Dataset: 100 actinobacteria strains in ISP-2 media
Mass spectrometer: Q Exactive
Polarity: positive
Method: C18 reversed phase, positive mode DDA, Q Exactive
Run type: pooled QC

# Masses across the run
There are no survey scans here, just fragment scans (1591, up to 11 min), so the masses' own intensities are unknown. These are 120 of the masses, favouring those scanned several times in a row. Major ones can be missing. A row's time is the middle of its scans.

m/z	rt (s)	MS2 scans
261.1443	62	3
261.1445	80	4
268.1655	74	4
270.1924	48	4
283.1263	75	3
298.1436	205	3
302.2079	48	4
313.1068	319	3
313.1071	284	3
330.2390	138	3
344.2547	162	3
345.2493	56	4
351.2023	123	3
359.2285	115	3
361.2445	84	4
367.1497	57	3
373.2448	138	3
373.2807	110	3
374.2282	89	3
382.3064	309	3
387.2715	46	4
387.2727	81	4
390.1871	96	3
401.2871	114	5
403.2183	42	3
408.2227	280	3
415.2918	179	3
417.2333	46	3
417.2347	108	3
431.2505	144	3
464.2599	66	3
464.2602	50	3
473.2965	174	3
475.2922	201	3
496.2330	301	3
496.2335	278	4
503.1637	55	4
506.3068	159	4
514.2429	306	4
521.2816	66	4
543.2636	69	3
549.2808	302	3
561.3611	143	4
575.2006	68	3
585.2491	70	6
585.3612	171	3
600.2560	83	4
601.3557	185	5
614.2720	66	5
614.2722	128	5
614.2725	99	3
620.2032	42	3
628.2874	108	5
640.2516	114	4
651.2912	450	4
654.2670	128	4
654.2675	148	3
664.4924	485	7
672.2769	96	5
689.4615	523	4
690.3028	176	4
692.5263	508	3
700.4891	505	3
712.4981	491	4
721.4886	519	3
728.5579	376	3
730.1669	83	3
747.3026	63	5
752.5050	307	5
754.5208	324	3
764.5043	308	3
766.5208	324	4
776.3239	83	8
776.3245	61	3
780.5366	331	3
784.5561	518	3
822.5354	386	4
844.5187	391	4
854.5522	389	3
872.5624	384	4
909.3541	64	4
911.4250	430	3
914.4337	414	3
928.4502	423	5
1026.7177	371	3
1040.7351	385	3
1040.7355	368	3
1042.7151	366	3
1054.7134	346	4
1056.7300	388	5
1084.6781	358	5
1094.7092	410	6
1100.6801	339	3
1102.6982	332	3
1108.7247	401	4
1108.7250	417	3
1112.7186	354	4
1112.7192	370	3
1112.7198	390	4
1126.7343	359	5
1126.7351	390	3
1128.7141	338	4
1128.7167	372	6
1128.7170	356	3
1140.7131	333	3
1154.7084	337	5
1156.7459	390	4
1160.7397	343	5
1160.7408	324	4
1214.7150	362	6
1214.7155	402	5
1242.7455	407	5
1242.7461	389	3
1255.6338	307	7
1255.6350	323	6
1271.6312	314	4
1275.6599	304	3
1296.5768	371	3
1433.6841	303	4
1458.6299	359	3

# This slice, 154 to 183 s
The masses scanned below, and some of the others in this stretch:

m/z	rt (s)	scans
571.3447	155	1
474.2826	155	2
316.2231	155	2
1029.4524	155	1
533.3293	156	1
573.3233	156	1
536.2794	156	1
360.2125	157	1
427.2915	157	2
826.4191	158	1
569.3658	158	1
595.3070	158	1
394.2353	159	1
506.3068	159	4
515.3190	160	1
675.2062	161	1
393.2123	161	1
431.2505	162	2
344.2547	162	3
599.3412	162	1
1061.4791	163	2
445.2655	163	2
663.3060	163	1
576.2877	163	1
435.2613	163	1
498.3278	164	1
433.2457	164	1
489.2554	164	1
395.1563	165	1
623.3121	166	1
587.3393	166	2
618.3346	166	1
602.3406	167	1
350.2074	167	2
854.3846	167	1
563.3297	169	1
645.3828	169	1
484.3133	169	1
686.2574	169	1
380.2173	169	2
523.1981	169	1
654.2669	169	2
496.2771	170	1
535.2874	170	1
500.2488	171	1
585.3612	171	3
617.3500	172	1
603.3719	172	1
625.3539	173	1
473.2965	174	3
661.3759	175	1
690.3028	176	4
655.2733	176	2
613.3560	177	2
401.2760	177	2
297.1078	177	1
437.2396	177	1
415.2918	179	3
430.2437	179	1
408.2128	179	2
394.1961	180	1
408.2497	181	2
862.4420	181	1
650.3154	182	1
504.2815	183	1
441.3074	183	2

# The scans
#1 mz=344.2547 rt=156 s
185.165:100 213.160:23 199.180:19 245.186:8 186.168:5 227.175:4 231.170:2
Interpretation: Tentatively Ile-Val-Leu, CCC(C)C(N)C(=O)NC(C(=O)NC(CC(C)C)C(=O)O)C(C)C or a related isomer (C17H33N3O4, [M+H]+). (p = 0.50). Likely class: Polypeptides.
Fragment ions: 245.186: C12H25N2O3+ (loss of C5H9NO); 227.175: C12H23N2O2+ (loss of C5H11NO2); 213.160: C11H21N2O2+ (loss of C6H13NO2); 199.180: C11H23N2O+ (loss of C6H11NO3); 185.165: C10H21N2O+ (loss of C7H13NO3)

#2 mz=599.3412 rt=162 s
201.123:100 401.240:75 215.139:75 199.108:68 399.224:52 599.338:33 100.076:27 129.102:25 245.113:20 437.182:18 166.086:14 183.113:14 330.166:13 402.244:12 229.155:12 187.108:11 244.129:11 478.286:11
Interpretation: Likely formula C27H46N6O9 ([M+H]+, ion C27H47N6O9+). (p = 0.81). Likely class: Macrolactams.
Possible structures (probability): O=C1CCC(=O)N(O)CC=CCCNC(=O)CCC(=O)N(O)CCCCCNC(=O)CCC(=O)N(O)CCCCCN1 as [M+H]+: 0.29; O=C1CCC(=O)N(O)CCCCCN(O)C(=O)CCC(=O)NCCCCCN(O)C(=O)CCC(=O)N(O)CCCCCN1 as [M+H-H2O]+: 0.07; none of these: 0.64
Fragment ions: 599.338: C27H47N6O9+ (precursor); 478.286: C20H40N5O8+ (loss of C7H7NO); 437.182: C22H29O9+ (loss of C5H18N6); 401.240: C18H33N4O6+ (loss of C9H14N2O3); 399.224: C18H31N4O6+; 330.166: C14H24N3O6+; 245.113: C10H17N2O5+; 244.129: C10H18N3O4+; 229.155: C11H21N2O3+; 215.139: C10H19N2O3+; 201.123: C9H17N2O3+; 199.108: C9H15N2O3+; 187.108: C8H15N2O3+; 183.113: C9H15N2O2+; 166.086: C9H12NO2+; 129.102: C6H13N2O+; 100.076: C5H10NO+

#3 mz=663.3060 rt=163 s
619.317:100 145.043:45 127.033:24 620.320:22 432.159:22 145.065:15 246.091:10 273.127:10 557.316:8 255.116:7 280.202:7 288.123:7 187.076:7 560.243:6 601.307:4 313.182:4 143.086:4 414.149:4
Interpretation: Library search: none. Candidate ion formulas, none certain: C32H47N4O9S+ 0.11. Precursor loses CO2 to 619.317.

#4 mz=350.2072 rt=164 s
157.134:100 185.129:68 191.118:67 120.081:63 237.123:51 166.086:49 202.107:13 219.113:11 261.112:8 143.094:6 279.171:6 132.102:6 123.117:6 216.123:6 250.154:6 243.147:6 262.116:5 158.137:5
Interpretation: Tentatively Ala-Leu-Phe, CC(C)CC(NC(=O)C(C)N)C(=O)NC(Cc1ccccc1)C(=O)O or a related isomer (C18H27N3O4, [M+H]+). (p = 0.51). Likely class: Polypeptides.
Fragment ions: 279.171: C15H23N2O3+ (loss of C3H5NO); 261.112: C15H17O4+ (loss of C3H11N3); 250.154: C13H20N3O2+ (loss of C5H8O2); 237.123: C12H17N2O3+ (loss of C6H11NO); 219.113: C12H15N2O2+ (loss of C6H13NO2); 216.123: C10H18NO4+ (loss of C8H10N2); 202.107: C9H16NO4+ (loss of C9H12N2); 191.118: C11H15N2O+ (loss of C7H13NO3); 185.129: C9H17N2O2+ (loss of C9H11NO2); 166.086: C9H12NO2+ (loss of C9H16N2O2); 157.134: C8H17N2O+ (loss of C10H11NO3); 132.102: C6H14NO2+; 123.117: C9H15+; 120.081: C8H10N+

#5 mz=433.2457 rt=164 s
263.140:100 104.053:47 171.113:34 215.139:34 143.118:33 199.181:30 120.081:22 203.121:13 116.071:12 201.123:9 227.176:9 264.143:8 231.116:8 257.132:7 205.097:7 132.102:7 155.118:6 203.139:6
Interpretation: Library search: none. No confident formula. Low-mass fragments fit 171.113 C8H15N2O2+, 155.118 C8H15N2O+, 143.118 C7H15N2O+, 132.102 C6H14NO2+, 120.081 C8H10N+, 116.071 C5H10NO2+. Often a marker: 120.081 (phenylalanine immonium); isomers are possible.

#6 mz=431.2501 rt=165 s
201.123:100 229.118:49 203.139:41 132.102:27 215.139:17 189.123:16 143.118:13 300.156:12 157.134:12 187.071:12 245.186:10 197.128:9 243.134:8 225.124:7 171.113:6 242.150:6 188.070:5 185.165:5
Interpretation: Likely formula C19H34N4O7 ([M+H]+, ion C19H35N4O7+). This scan alone may not settle the call. (p = 0.91).
Fragment ions: 300.156: C13H22N3O5+ (loss of C6H13NO2); 245.186: C12H25N2O3+ (loss of C7H10N2O4); 243.134: C11H19N2O4+ (loss of C8H16N2O3); 242.150: C11H20N3O3+ (loss of C8H15NO4); 229.118: C10H17N2O4+; 225.124: C11H17N2O3+; 215.139: C10H19N2O3+; 203.139: C9H19N2O3+; 201.123: C9H17N2O3+; 197.128: C10H17N2O2+; 189.123: C8H17N2O3+; 188.070: C11H10NO2+; 187.071: C7H11N2O4+; 185.165: C10H21N2O+; 171.113: C8H15N2O2+; 157.134: C8H17N2O+; 143.118: C7H15N2O+; 132.102: C6H14NO2+

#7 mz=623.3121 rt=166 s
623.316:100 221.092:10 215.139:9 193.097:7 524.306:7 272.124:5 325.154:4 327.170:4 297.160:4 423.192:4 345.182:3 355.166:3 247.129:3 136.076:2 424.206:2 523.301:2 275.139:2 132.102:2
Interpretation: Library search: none. No confident formula. Low-mass fragments fit 136.076 C8H10NO+, 132.102 C6H14NO2+. Often a marker: 136.076 (tyrosine immonium); isomers are possible.

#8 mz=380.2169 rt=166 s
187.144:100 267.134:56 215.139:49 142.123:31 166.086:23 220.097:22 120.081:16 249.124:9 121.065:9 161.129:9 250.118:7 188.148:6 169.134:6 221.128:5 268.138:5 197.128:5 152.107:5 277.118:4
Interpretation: Tentatively Leu-Thr-Phe, CC(C)CC(N)C(=O)NC(C(=O)NC(Cc1ccccc1)C(=O)O)C(C)O or a related isomer (C19H29N3O5, [M+H]+). (p = 0.51). Likely class: Polypeptides.
Fragment ions: 277.118: C14H17N2O4+ (loss of C5H13NO); 267.134: C13H19N2O4+ (loss of C6H11NO); 250.118: C12H16N3O3+ (loss of C7H14O2); 249.124: C13H17N2O3+ (loss of C6H13NO2); 221.128: C12H17N2O2+ (loss of C7H13NO3); 220.097: C12H14NO3+ (loss of C7H16N2O2); 215.139: C10H19N2O3+ (loss of C9H11NO2); 197.128: C10H17N2O2+ (loss of C9H13NO3); 187.144: C9H19N2O2+ (loss of C10H11NO3); 169.134: C9H17N2O+; 166.086: C9H12NO2+; 161.129: C7H17N2O2+; 152.107: C9H14NO+; 142.123: C8H16NO+; 121.065: C8H9O+; 120.081: C8H10N+

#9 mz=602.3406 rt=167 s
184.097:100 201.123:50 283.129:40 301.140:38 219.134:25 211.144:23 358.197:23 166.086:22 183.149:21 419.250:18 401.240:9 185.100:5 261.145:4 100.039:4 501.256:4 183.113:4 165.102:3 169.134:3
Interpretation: Tentatively O=C1CCC(=O)N(O)CCCCCNC(=O)CCC(=O)N(O)CCCCCOC(=O)CCC(=O)N(O)CCCCCN1 or a related isomer (C27H47N5O10, [M+H]+). (p = 0.51).
Possible structures for C27H47N5O10 [M+H]+ (probability): O=C1CCC(=O)N(O)CCCCCNC(=O)CCC(=O)N(O)CCCCCOC(=O)CCC(=O)N(O)CCCCCN1: 0.28; none of these: 0.72
Fragment ions: 419.250: C18H35N4O7+ (loss of C9H13NO3); 358.197: C16H28N3O6+; 301.140: C13H21N2O6+; 283.129: C13H19N2O5+; 261.145: C11H21N2O5+; 219.134: C9H19N2O4+; 211.144: C11H19N2O2+; 201.123: C9H17N2O3+; 184.097: C9H14NO3+; 183.149: C10H19N2O+; 166.086: C9H12NO2+

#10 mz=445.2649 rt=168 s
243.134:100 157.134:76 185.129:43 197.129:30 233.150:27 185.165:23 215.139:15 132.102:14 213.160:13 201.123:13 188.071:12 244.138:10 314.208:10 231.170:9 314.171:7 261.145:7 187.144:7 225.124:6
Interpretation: Likely formula C20H36N4O7 ([M+H]+, ion C20H37N4O7+). (p = 0.86).
Fragment ions: 314.208: C15H28N3O4+ (loss of C5H9NO3); 314.171: C14H24N3O5+ (loss of C6H13NO2); 261.145: C11H21N2O5+ (loss of C9H16N2O2); 243.134: C11H19N2O4+; 233.150: C10H21N2O4+; 231.170: C11H23N2O3+; 225.124: C11H17N2O3+; 215.139: C10H19N2O3+; 213.160: C11H21N2O2+; 201.123: C9H17N2O3+; 197.129: C10H17N2O2+; 188.071: C11H10NO2+; 187.144: C9H19N2O2+; 185.165: C10H21N2O+; 185.129: C9H17N2O2+; 157.134: C8H17N2O+; 132.102: C6H14NO2+

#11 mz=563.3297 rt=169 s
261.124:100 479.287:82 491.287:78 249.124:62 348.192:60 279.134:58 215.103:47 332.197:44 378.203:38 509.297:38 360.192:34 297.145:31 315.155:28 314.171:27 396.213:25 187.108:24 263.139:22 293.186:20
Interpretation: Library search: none. No confident formula. Precursor loses 3 H2O to 509.297.

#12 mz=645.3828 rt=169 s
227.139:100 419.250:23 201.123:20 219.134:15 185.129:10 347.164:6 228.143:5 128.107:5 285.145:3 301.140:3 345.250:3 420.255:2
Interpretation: Likely formula C29H52N6O10 ([M+H]+, ion C29H53N6O10+). (p = 0.97). Likely class: Fatty Acyls.
Possible structures for C29H52N6O10 [M+H]+ (probability): CC(=O)NCCCCCNC(=O)CCC(=O)N(O)CCCCCNC(=O)CCC(=O)N(O)CCCCCNC(=O)CCC(=O)O (in silico): 0.22; CC(=O)N(O)CCCCCNC(=O)CCC(=O)N(O)CCCCCNC(=O)CCC(=O)N(O)CCCCCNC(=O)CCC=O: 0.05; none of these: 0.73
Fragment ions: 419.250: C18H35N4O7+; 347.164: C23H23O3+; 227.139: C11H19N2O3+; 219.134: C9H19N2O4+; 201.123: C9H17N2O3+; 185.129: C9H17N2O2+; 128.107: C7H14NO+

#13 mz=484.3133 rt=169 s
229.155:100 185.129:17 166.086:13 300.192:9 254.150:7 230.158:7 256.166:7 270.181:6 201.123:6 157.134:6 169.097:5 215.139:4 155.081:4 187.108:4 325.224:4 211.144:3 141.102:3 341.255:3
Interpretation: Likely formula C23H41N5O6 ([M+H]+, ion C23H42N5O6+). (p = 0.97). Likely class: Polypeptides.
Fragment ions: 300.192: C14H26N3O4+ (loss of C9H16N2O2); 270.181: C13H24N3O3+; 256.166: C12H22N3O3+; 254.150: C12H20N3O3+; 229.155: C11H21N2O3+; 215.139: C10H19N2O3+; 201.123: C9H17N2O3+; 185.129: C9H17N2O2+; 169.097: C8H13N2O2+; 166.086: C9H12NO2+; 157.134: C8H17N2O+; 155.081: C7H11N2O2+

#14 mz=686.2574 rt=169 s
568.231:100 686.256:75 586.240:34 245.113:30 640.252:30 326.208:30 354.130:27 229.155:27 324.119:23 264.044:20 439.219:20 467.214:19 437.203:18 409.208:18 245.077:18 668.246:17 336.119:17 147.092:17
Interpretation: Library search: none. Candidate ion formulas, none certain: C34H36N7O9+ 0.25. Precursor loses H2O to 668.246, CH2O2 to 640.252. Low-mass fragments fit 147.092 C9H11N2+.

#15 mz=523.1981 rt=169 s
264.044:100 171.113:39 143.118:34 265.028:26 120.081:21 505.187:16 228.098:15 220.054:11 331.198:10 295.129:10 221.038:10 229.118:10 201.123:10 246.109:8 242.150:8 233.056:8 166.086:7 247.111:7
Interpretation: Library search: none. Candidate ion formulas, none certain: C22H31N6O7S+ 0.09. Precursor loses H2O to 505.187. Low-mass fragments fit 171.113 C8H15N2O2+, 166.086 C9H12NO2+, 143.118 C7H15N2O+, 120.081 C8H10N+. Often a marker: 120.081 (phenylalanine immonium); isomers are possible.

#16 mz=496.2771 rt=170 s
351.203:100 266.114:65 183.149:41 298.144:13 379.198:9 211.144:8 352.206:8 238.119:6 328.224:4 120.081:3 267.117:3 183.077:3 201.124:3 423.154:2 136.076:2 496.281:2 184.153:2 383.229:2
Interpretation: Likely formula C23H37N5O7 ([M+H]+, ion C23H38N5O7+). (p = 0.96). Likely class: Polypeptides.
Possible structures for C23H37N5O7 [M+H]+ (probability): CCC(C)C(NC(=O)C1CCCN1C(=O)CNC(=O)C1CCC(=O)N1)C(=O)NC(C(=O)O)C(C)C (in silico): 0.15; CC(C)CC(NC(=O)C1CCCN1C(=O)CNC(=O)C1CCC(=O)N1)C(=O)NC(C(=O)O)C(C)C (in silico): 0.04; none of these: 0.81
Fragment ions: 496.281: C23H38N5O7+ (precursor); 379.198: C18H27N4O5+ (loss of C5H11NO2); 351.203: C17H27N4O4+ (loss of C6H11NO3); 328.224: C16H30N3O4+ (loss of C7H8N2O3); 266.114: C12H16N3O4+; 238.119: C11H16N3O3+; 211.144: C11H19N2O2+; 183.149: C10H19N2O+

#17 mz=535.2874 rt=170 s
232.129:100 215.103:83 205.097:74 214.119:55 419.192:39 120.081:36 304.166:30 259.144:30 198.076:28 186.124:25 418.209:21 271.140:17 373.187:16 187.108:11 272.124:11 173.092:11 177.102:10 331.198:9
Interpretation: Likely formula C25H38N6O7 ([M+H]+, ion C25H39N6O7+). (p = 0.99). Likely class: Polypeptides.
Fragment ions: 419.192: C20H27N4O6+ (loss of C5H12N2O); 418.209: C20H28N5O5+ (loss of C5H11NO2); 373.187: C19H25N4O4+ (loss of C6H14N2O3); 331.198: C14H27N4O5+; 304.166: C16H22N3O3+; 272.124: C11H18N3O5+; 271.140: C11H19N4O4+; 259.144: C15H19N2O2+; 232.129: C9H18N3O4+; 215.103: C9H15N2O4+; 214.119: C9H16N3O3+; 205.097: C11H13N2O2+; 198.076: C9H12NO4+; 187.108: C8H15N2O3+; 186.124: C8H16N3O2+; 177.102: C10H13N2O+; 173.092: C7H13N2O3+; 120.081: C8H10N+

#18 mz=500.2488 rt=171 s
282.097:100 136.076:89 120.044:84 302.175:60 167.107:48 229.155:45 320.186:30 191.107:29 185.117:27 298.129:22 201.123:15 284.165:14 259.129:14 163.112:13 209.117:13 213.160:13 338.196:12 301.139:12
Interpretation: Likely formula C24H37NO10 ([M+H]+, ion C24H38NO10+). (p = 1.00).
Fragment ions: 338.196: C18H28NO5+ (loss of C6H10O5); 320.186: C18H26NO4+ (loss of C6H12O6); 302.175: C18H24NO3+ (loss of C6H14O7); 298.129: C14H20NO6+; 282.097: C13H16NO6+; 209.117: C12H17O3+; 191.107: C12H15O2+; 185.117: C10H17O3+; 167.107: C10H15O2+; 163.112: C11H15O+; 136.076: C8H10NO+; 120.044: C7H6NO+

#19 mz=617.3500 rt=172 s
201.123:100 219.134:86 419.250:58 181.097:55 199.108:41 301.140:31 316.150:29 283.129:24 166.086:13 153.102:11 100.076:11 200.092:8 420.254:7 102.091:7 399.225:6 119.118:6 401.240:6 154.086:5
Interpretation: Tentatively O=C1CCC(=O)N(O)CCCCCNC(=O)CCC(=O)N(O)CCCCCN(O)C(=O)CCC(=O)N(O)CCCCCN1 or a related isomer (C27H48N6O10, [M+H]+). (p = 0.52).
Fragment ions: 419.250: C18H35N4O7+ (loss of C9H14N2O3); 401.240: C18H33N4O6+; 399.225: C18H31N4O6+; 316.150: C13H22N3O6+; 301.140: C13H21N2O6+; 283.129: C13H19N2O5+; 219.134: C9H19N2O4+; 201.123: C9H17N2O3+; 200.092: C9H14NO4+; 199.108: C9H15N2O3+; 181.097: C9H13N2O2+; 166.086: C9H12NO2+; 154.086: C8H12NO2+; 153.102: C8H13N2O+; 119.118: C5H15N2O+; 102.091: C5H12NO+; 100.076: C5H10NO+

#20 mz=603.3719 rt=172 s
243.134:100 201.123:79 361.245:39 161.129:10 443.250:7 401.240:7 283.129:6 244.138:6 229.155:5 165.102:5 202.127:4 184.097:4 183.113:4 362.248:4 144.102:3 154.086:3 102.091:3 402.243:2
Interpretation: [M+H]+ of C27H50N6O9; probably CC(=O)NCCCCCN(O)C(=O)CCC(=O)NCCCCCN(O)C(=O)CCC(=O)NCCCCCN(O)C(C)=O or a near isomer. (p = 0.73). Likely class: Fatty Acyls.
Possible structures for C27H50N6O9 [M+H]+ (probability): CC(=O)NCCCCCN(O)C(=O)CCC(=O)NCCCCCN(O)C(=O)CCC(=O)NCCCCCN(O)C(C)=O: 0.19; none of these: 0.81
Fragment ions: 443.250: C20H35N4O7+ (loss of C7H16N2O2); 401.240: C18H33N4O6+; 361.245: C16H33N4O5+; 283.129: C13H19N2O5+; 243.134: C11H19N2O4+; 229.155: C11H21N2O3+; 201.123: C9H17N2O3+; 184.097: C9H14NO3+; 165.102: C9H13N2O+; 161.129: C7H17N2O2+

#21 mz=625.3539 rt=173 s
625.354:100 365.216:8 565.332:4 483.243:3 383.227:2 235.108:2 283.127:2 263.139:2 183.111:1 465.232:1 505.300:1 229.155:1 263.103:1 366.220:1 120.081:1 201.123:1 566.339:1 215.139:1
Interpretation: Appears at about the same time as scan 20, and together they fit one molecule, C27H50N6O9, as [M+H]+ there and [M+Na]+ here. [M+Na]+ of C27H50N6O9, probably CC(=O)NCCCCCN(O)C(=O)CCC(=O)NCCCCCN(O)C(=O)CCC(=O)NCCCCCN(O)C(C)=O. (p = 0.72).
Possible structures for C27H50N6O9 [M+Na]+ (probability): CC(=O)NCCCCCN(O)C(=O)CCC(=O)NCCCCCN(O)C(=O)CCC(=O)NCCCCCN(O)C(C)=O: 0.72; CC(=O)NCCCCCN(O)C(=O)CCC(=O)NC(C)(C)C(C)N(O)C(=O)CCC(=O)NC(C)C(C)(C)N(O)C(C)=O: 0.06; none of these: 0.22
Fragment ions: 625.354: C27H50N6NaO9+ (precursor); 565.332: C25H46N6NaO7+ (loss of C2H4O2); 483.243: C20H36N4NaO8+ (loss of C7H14N2O); 283.127: C11H20N2NaO5+; 263.139: C14H19N2O3+; 263.103: C13H15N2O4+; 235.108: C12H15N2O3+; 229.155: C11H21N2O3+; 215.139: C10H19N2O3+; 201.123: C9H17N2O3+; 183.111: C7H16N2NaO2+; 120.081: C8H10N+

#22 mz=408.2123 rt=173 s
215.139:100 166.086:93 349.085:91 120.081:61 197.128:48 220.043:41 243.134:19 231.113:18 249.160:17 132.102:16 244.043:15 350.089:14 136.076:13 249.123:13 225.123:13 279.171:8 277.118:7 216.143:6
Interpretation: Tentatively Glu-Leu-Phe, CC(C)CC(NC(=O)C(N)CCC(=O)O)C(=O)NC(Cc1ccccc1)C(=O)O or a related isomer (C20H29N3O6, [M+H]+). (p = 0.52). Likely class: Polypeptides.
Possible structures for C20H29N3O6 [M+H]+ (probability): Glu-Leu-Phe, CC(C)CC(NC(=O)C(N)CCC(=O)O)C(=O)NC(Cc1ccccc1)C(=O)O: 0.27; none of these: 0.73
Fragment ions: 279.171: C15H23N2O3+ (loss of C5H7NO3); 277.118: C14H17N2O4+ (loss of C6H13NO2); 249.160: C14H21N2O2+ (loss of C6H9NO4); 249.123: C13H17N2O3+ (loss of C7H13NO3); 243.134: C11H19N2O4+ (loss of C9H11NO2); 231.113: C13H15N2O2+ (loss of C7H15NO4); 225.123: C11H17N2O3+ (loss of C9H13NO3); 215.139: C10H19N2O3+ (loss of C10H11NO3); 197.128: C10H17N2O2+; 166.086: C9H12NO2+; 136.076: C8H10NO+; 132.102: C6H14NO2+; 120.081: C8H10N+

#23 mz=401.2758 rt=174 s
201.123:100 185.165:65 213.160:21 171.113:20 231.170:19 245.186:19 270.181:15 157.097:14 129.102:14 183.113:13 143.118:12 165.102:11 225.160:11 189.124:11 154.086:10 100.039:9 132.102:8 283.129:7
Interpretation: Likely formula C19H36N4O5 ([M+H]+, ion C19H37N4O5+). (p = 0.95). Likely class: Polypeptides.
Fragment ions: 270.181: C13H24N3O3+ (loss of C6H13NO2); 245.186: C12H25N2O3+ (loss of C7H12N2O2); 231.170: C11H23N2O3+ (loss of C8H14N2O2); 225.160: C12H21N2O2+ (loss of C7H16N2O3); 213.160: C11H21N2O2+ (loss of C8H16N2O3); 201.123: C9H17N2O3+; 189.124: C8H17N2O3+; 185.165: C10H21N2O+; 183.113: C9H15N2O2+; 171.113: C8H15N2O2+; 165.102: C9H13N2O+; 157.097: C7H13N2O2+; 154.086: C8H12NO2+; 143.118: C7H15N2O+; 132.102: C6H14NO2+; 129.102: C6H13N2O+; 100.039: C4H6NO2+

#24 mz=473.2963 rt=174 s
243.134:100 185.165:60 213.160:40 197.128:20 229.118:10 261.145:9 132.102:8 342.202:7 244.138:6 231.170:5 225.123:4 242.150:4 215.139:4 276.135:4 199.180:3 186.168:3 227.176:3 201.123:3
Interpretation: Likely formula C22H40N4O7 ([M+H]+, ion C22H41N4O7+). (p = 0.99).
Fragment ions: 342.202: C16H28N3O5+ (loss of C6H13NO2); 261.145: C11H21N2O5+; 243.134: C11H19N2O4+; 242.150: C11H20N3O3+; 231.170: C11H23N2O3+; 229.118: C10H17N2O4+; 225.123: C11H17N2O3+; 213.160: C11H21N2O2+; 197.128: C10H17N2O2+; 185.165: C10H21N2O+; 132.102: C6H14NO2+

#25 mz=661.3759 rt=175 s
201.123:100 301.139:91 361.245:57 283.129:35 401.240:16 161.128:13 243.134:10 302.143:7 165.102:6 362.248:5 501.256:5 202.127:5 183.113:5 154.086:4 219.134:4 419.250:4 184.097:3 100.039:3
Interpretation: Tentatively Fulvivirgamide B2, CC(=O)NCCCCCN(O)C(=O)CCC(=O)NCCCCCN(O)C(=O)CCC(=O)NCCCCCN(O)C(=O)CCC(=O)O or a related isomer (C29H52N6O11, [M+H]+). (p = 0.51). Likely class: Fatty Acyls.
Possible structures for C29H52N6O11 [M+H]+ (probability): Fulvivirgamide B2, CC(=O)NCCCCCN(O)C(=O)CCC(=O)NCCCCCN(O)C(=O)CCC(=O)NCCCCCN(O)C(=O)CCC(=O)O: 0.35; N-Succinyldesferrioxamine B, CC(=O)N(O)CCCCCNC(=O)CCC(=O)N(O)CCCCCNC(=O)CCC(=O)N(O)CCCCCNC(=O)CCC(=O)O: 0.08; none of these: 0.57
Fragment ions: 501.256: C22H37N4O9+ (loss of C7H16N2O2); 361.245: C16H33N4O5+; 301.139: C13H21N2O6+; 283.129: C13H19N2O5+; 243.134: C11H19N2O4+; 201.123: C9H17N2O3+; 183.113: C9H15N2O2+; 165.102: C9H13N2O+; 161.128: C7H17N2O2+; 154.086: C8H12NO2+

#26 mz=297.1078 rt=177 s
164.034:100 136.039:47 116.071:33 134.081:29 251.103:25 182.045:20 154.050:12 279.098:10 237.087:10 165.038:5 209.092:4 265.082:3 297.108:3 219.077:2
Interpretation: [M+H]+ of C13H16N2O6; best candidate, uncertain: COC(=O)C(NC(=O)c1cccc(NC=O)c1O)C(C)O. (p = 0.69). Likely class: Benzene and substituted derivatives.
Possible structures for C13H16N2O6 [M+H]+ (probability): COC(=O)C(NC(=O)c1cccc(NC=O)c1O)C(C)O: 0.69; none of these: 0.31
Fragment ions: 297.108: C13H17N2O6+ (precursor); 279.098: C13H15N2O5+ (loss of H2O); 251.103: C12H15N2O4+ (loss of CH2O2); 237.087: C11H13N2O4+ (loss of C2H4O2); 209.092: C10H13N2O3+ (loss of C3H4O3); 182.045: C8H8NO4+ (loss of C5H9NO2); 164.034: C8H6NO3+ (loss of C5H11NO3); 154.050: C7H8NO3+ (loss of C6H9NO3); 136.039: C7H6NO2+ (loss of C6H11NO4); 134.081: C5H12NO3+ (loss of C8H5NO3); 116.071: C5H10NO2+ (loss of C8H7NO4)

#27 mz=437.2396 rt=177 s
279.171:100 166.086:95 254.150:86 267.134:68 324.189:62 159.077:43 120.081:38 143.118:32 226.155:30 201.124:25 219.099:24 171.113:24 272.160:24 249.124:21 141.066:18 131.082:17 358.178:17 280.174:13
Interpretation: Likely formula C21H32N4O6 ([M+H]+, ion C21H33N4O6+). (p = 0.98).
Fragment ions: 279.171: C15H23N2O3+ (loss of C6H10N2O3); 272.160: C12H22N3O4+ (loss of C9H11NO2); 267.134: C13H19N2O4+ (loss of C8H14N2O2); 254.150: C12H20N3O3+ (loss of C9H13NO3); 249.124: C13H17N2O3+ (loss of C8H16N2O3); 226.155: C11H20N3O2+; 219.099: C11H13N3O2+•; 201.124: C9H17N2O3+; 171.113: C8H15N2O2+; 166.086: C9H12NO2+; 159.077: C6H11N2O3+; 143.118: C7H15N2O+; 141.066: C6H9N2O2+; 131.082: C5H11N2O2+; 120.081: C8H10N+

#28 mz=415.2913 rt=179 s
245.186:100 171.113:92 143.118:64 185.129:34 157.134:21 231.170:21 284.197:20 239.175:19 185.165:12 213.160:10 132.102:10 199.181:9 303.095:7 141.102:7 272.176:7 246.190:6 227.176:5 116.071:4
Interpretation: Likely formula C20H38N4O5 ([M+H]+, ion C20H39N4O5+). (p = 0.96).
Fragment ions: 284.197: C14H26N3O3+ (loss of C6H13NO2); 245.186: C12H25N2O3+ (loss of C8H14N2O2); 239.175: C13H23N2O2+ (loss of C7H16N2O3); 231.170: C11H23N2O3+ (loss of C9H16N2O2); 227.176: C12H23N2O2+ (loss of C8H16N2O3); 213.160: C11H21N2O2+; 199.181: C11H23N2O+; 185.165: C10H21N2O+; 185.129: C9H17N2O2+; 171.113: C8H15N2O2+; 157.134: C8H17N2O+; 143.118: C7H15N2O+; 141.102: C7H13N2O+; 132.102: C6H14NO2+; 116.071: C5H10NO2+

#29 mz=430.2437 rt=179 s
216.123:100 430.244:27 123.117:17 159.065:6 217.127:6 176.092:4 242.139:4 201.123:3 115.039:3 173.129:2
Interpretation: [M+H]+ of C21H35NO8, probably COC(=O)CCC(=O)OCCN1C(C)(C)CC(OC(=O)CCC(=O)OC)CC1(C)C. (p = 0.77). Likely class: Carboxylic acids and derivatives.
Possible structures for C21H35NO8 [M+H]+ (probability): COC(=O)CCC(=O)OCCN1C(C)(C)CC(OC(=O)CCC(=O)OC)CC1(C)C: 0.77; none of these: 0.23
Fragment ions: 430.244: C21H36NO8+ (precursor); 216.123: C10H18NO4+; 176.092: C7H14NO4+; 159.065: C7H11O4+ (piece *CCOC(=O)CCC(=O)OC); 123.117: C9H15+

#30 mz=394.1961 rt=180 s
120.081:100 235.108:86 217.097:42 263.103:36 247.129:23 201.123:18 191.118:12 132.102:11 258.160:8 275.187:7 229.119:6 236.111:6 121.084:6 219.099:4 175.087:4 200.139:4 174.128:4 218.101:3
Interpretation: Likely formula C19H27N3O6 ([M+H]+, ion C19H28N3O6+). (p = 0.96). Likely class: Polypeptides.
Possible structures for C19H27N3O6 [M+H]+ (probability): Phe-Asp-Ile, CCC(C)C(NC(=O)C(CC(=O)O)NC(=O)C(N)Cc1ccccc1)C(=O)O: 0.19; Phe-Asp-Leu, CC(C)CC(NC(=O)C(CC(=O)O)NC(=O)C(N)Cc1ccccc1)C(=O)O: 0.13; none of these: 0.68
Fragment ions: 263.103: C13H15N2O4+ (loss of C6H13NO2); 258.160: C15H20N3O+ (loss of C4H8O5); 247.129: C10H19N2O5+ (loss of C9H9NO); 235.108: C12H15N2O3+ (loss of C7H13NO3); 229.119: C10H17N2O4+ (loss of C9H11NO2); 217.097: C12H13N2O2+ (loss of C7H15NO4); 201.123: C9H17N2O3+ (loss of C10H11NO3); 191.118: C11H15N2O+; 132.102: C6H14NO2+; 120.081: C8H10N+

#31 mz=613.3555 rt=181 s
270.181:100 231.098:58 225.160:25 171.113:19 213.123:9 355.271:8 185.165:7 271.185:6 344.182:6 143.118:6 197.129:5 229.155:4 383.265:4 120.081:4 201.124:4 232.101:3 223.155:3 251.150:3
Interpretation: Likely formula C28H48N6O9 ([M+H]+, ion C28H49N6O9+). (p = 0.96).
Fragment ions: 355.271: C18H35N4O3+; 344.182: C15H26N3O6+; 270.181: C13H24N3O3+; 231.098: C9H15N2O5+; 229.155: C11H21N2O3+; 225.160: C12H21N2O2+; 213.123: C10H17N2O3+; 197.129: C10H17N2O2+; 185.165: C10H21N2O+; 171.113: C8H15N2O2+; 143.118: C7H15N2O+

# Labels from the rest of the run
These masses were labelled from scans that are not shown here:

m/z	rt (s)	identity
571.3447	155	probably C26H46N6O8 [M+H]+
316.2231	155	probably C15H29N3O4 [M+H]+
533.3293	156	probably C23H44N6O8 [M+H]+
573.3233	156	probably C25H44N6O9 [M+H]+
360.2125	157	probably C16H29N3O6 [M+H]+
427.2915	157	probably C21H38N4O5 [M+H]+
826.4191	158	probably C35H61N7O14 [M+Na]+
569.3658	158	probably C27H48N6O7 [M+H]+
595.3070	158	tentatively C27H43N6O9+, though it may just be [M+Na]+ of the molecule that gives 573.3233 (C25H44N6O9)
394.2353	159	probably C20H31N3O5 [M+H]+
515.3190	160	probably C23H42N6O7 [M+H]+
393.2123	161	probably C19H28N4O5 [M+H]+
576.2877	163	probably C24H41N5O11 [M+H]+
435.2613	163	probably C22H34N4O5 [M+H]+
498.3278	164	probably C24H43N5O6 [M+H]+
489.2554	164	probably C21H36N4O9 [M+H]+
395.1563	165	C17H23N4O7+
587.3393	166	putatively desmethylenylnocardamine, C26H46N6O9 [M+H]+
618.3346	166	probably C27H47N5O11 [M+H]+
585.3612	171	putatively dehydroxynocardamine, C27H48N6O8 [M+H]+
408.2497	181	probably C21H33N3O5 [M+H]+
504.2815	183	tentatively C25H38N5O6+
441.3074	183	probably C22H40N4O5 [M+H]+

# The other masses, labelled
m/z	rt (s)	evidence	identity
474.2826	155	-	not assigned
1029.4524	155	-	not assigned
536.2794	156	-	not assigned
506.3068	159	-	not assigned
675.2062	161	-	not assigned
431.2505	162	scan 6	probably C19H34N4O7 [M+H]+
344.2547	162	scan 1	tentatively Ile-Val-Leu or an isomer, C17H33N3O4 [M+H]+
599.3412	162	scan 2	probably C27H46N6O9 [M+H]+
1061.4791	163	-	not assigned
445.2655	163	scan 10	probably C20H36N4O7 [M+H]+
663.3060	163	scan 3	not assigned
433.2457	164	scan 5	not assigned
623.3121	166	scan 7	not assigned
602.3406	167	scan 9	tentatively O=C1CCC(=O)N(O)CCCCCNC(=O)CCC(=O)N(O)CCCCCOC(=O)CCC(=O)N(O)CCCCCN1 or an isomer, C27H47N5O10 [M+H]+
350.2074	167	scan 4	tentatively Ala-Leu-Phe or an isomer, C18H27N3O4 [M+H]+
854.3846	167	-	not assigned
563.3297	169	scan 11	not assigned
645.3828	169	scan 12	probably C29H52N6O10 [M+H]+
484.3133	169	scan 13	probably C23H41N5O6 [M+H]+
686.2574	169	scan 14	not assigned
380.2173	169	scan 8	tentatively Leu-Thr-Phe or an isomer, C19H29N3O5 [M+H]+
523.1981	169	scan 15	not assigned
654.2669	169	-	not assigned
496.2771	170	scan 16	probably C23H37N5O7 [M+H]+
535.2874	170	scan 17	probably C25H38N6O7 [M+H]+
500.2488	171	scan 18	probably C24H37NO10 [M+H]+
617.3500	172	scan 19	tentatively O=C1CCC(=O)N(O)CCCCCNC(=O)CCC(=O)N(O)CCCCCN(O)C(=O)CCC(=O)N(O)CCCCCN1 or an isomer, C27H48N6O10 [M+H]+
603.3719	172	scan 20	likely CC(=O)NCCCCCN(O)C(=O)CCC(=O)NCCCCCN(O)C(=O)CCC(=O)NCCCCCN(O)C(C)=O or an isomer, C27H50N6O9 [M+H]+
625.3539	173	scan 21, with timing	probably [M+Na]+ of the molecule that gives 603.3719 (C27H50N6O9)
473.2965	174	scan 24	probably C22H40N4O7 [M+H]+
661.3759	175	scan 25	tentatively Fulvivirgamide B2 or an isomer, C29H52N6O11 [M+H]+
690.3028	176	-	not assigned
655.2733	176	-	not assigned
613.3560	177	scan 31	probably C28H48N6O9 [M+H]+
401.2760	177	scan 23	probably C19H36N4O5 [M+H]+
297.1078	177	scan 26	tentatively COC(=O)C(NC(=O)c1cccc(NC=O)c1O)C(C)O, C13H16N2O6 [M+H]+
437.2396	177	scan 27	probably C21H32N4O6 [M+H]+
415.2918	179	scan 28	probably C20H38N4O5 [M+H]+
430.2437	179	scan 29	likely COC(=O)CCC(=O)OCCN1C(C)(C)CC(OC(=O)CCC(=O)OC)CC1(C)C, C21H35NO8 [M+H]+, usually a lab contaminant
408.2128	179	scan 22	tentatively Glu-Leu-Phe or an isomer, C20H29N3O6 [M+H]+
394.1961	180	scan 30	probably C19H27N3O6 [M+H]+
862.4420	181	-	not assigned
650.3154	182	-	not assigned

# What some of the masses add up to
- At 172 s, 2 masses probably come from one molecule, likely CC(=O)NCCCCCN(O)C(=O)CCC(=O)NCCCCCN(O)C(=O)CCC(=O)NCCCCCN(O)C(C)=O or an isomer (C27H50N6O9): 603.3719 [M+H]+ and 625.3539 [M+Na]+.